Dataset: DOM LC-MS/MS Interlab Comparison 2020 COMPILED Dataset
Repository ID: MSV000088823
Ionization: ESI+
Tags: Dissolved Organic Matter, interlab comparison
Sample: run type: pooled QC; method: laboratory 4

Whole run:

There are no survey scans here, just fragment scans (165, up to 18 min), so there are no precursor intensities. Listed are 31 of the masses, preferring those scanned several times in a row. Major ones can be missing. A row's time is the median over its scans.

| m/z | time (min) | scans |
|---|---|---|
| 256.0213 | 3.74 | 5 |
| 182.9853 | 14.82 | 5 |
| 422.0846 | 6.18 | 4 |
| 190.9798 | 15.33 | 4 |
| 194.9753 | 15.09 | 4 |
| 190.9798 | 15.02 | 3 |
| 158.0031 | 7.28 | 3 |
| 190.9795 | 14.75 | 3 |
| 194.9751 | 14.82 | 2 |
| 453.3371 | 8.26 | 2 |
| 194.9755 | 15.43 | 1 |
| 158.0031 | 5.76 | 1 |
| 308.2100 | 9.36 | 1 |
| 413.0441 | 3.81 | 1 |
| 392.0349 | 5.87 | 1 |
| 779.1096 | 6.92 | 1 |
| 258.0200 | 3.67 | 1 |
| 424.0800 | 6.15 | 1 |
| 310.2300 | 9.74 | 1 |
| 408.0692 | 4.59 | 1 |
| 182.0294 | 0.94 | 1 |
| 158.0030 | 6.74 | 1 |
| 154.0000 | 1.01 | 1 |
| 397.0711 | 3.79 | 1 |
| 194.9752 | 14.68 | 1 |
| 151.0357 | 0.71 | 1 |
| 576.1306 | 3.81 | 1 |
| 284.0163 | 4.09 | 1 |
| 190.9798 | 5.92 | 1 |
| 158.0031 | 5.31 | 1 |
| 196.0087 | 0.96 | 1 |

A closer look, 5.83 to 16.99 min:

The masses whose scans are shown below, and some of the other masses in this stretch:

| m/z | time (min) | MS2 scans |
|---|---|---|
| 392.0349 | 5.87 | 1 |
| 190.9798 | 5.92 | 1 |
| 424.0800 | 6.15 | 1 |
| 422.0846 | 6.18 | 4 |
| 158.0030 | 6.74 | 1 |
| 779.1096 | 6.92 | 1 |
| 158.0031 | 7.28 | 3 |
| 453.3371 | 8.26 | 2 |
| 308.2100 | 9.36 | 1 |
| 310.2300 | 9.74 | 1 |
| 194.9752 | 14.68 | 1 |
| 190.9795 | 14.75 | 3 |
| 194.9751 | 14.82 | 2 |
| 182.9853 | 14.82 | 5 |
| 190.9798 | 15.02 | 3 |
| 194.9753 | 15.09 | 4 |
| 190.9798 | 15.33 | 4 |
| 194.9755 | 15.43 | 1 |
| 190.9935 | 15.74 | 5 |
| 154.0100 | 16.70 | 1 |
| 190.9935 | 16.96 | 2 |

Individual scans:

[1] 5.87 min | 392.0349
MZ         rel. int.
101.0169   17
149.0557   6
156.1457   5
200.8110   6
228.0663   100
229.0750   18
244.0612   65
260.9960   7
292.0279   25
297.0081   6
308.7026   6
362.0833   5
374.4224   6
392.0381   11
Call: Best ion formula, uncertain: C14H15N3NaO5S2+.

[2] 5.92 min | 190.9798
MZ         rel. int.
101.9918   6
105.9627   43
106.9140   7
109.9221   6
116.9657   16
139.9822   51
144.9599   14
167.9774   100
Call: Likely inorganic or metal-containing ion. (p = 0.80)

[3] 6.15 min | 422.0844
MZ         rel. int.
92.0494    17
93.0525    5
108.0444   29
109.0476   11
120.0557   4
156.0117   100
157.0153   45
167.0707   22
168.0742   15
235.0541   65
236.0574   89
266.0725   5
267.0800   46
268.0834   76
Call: Likely formula C18H19N3O5S2 ([M+H]+, ion C18H20N3O5S2+). A better scan would help confirm this. (p = 0.72).
Peaks: 267.0800 C12H15N2O3S+; 236.0574 C12H14NS2+; 235.0541 C11H11N2O2S+; 167.0707 C9H11O3+; 156.0117 C6H6NO2S+; 120.0557 C6H6N3+; 108.0444 C6H6NO+; 92.0494 C6H6N+

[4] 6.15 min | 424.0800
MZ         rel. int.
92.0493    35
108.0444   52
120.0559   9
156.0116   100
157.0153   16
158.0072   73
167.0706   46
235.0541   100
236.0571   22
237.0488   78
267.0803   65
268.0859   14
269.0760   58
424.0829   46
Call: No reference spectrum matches. No formula scored well.

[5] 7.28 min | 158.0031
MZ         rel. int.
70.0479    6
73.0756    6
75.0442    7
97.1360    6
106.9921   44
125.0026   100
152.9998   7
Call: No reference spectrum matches. No formula scored well.

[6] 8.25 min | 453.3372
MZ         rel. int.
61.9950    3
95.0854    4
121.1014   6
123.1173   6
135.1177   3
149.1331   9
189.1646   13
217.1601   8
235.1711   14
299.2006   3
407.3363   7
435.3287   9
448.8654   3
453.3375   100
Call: Ion formula C30H45O3+; adduct and structure open.

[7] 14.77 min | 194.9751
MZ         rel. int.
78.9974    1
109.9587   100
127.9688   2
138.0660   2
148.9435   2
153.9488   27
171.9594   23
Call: Likely inorganic or metal-containing ion. (p = 0.80)

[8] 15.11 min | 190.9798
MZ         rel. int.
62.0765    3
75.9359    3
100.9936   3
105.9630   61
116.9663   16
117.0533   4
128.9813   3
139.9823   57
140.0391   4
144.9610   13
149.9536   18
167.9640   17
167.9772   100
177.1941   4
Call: Likely inorganic or metal-containing ion. (p = 0.80)

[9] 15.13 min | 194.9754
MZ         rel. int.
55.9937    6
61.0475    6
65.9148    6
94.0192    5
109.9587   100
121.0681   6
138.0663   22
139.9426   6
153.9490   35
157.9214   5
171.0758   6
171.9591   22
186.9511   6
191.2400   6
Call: Likely inorganic or metal-containing ion. (p = 0.80)

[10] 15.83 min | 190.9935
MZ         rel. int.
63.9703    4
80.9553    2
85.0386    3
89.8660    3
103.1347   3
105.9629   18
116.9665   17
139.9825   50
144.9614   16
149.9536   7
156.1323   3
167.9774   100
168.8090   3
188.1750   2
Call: Likely inorganic or metal-containing ion. (p = 0.80)

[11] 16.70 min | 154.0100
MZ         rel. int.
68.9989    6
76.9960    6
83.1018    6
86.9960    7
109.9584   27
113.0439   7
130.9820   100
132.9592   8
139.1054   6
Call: Likely inorganic or metal-containing ion. A better scan would help confirm this. (p = 0.78)

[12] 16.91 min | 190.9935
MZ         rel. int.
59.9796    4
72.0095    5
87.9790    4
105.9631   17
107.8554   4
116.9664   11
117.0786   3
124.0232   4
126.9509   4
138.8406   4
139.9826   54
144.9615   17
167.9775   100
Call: Likely inorganic or metal-containing ion. (p = 0.80)

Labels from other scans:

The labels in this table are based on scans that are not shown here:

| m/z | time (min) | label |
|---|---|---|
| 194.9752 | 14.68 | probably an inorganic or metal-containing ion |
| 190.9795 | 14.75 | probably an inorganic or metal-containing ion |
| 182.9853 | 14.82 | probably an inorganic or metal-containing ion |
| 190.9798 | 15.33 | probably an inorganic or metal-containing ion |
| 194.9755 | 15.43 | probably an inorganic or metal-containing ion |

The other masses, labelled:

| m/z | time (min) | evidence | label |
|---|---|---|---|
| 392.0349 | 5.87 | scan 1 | tentatively C14H15N3NaO5S2+ |
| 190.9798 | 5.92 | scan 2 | probably an inorganic or metal-containing ion |
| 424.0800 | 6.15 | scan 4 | unknown |
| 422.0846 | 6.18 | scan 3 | probably C18H19N3O5S2 [M+H]+ |
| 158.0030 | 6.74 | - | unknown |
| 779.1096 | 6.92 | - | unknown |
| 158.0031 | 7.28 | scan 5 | unknown |
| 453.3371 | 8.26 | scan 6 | probably C30H45O3+ |
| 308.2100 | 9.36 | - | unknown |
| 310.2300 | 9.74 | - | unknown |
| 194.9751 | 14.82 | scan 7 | probably an inorganic or metal-containing ion |
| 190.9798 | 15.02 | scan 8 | probably an inorganic or metal-containing ion |
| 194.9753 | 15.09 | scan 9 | probably an inorganic or metal-containing ion |
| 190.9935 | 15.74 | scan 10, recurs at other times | probably an inorganic or metal-containing ion (perhaps background, or a peak's tail) |
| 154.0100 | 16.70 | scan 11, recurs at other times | probably an inorganic or metal-containing ion (perhaps background, or a peak's tail) |
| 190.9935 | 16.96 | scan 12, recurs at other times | probably an inorganic or metal-containing ion (perhaps background, or a peak's tail) |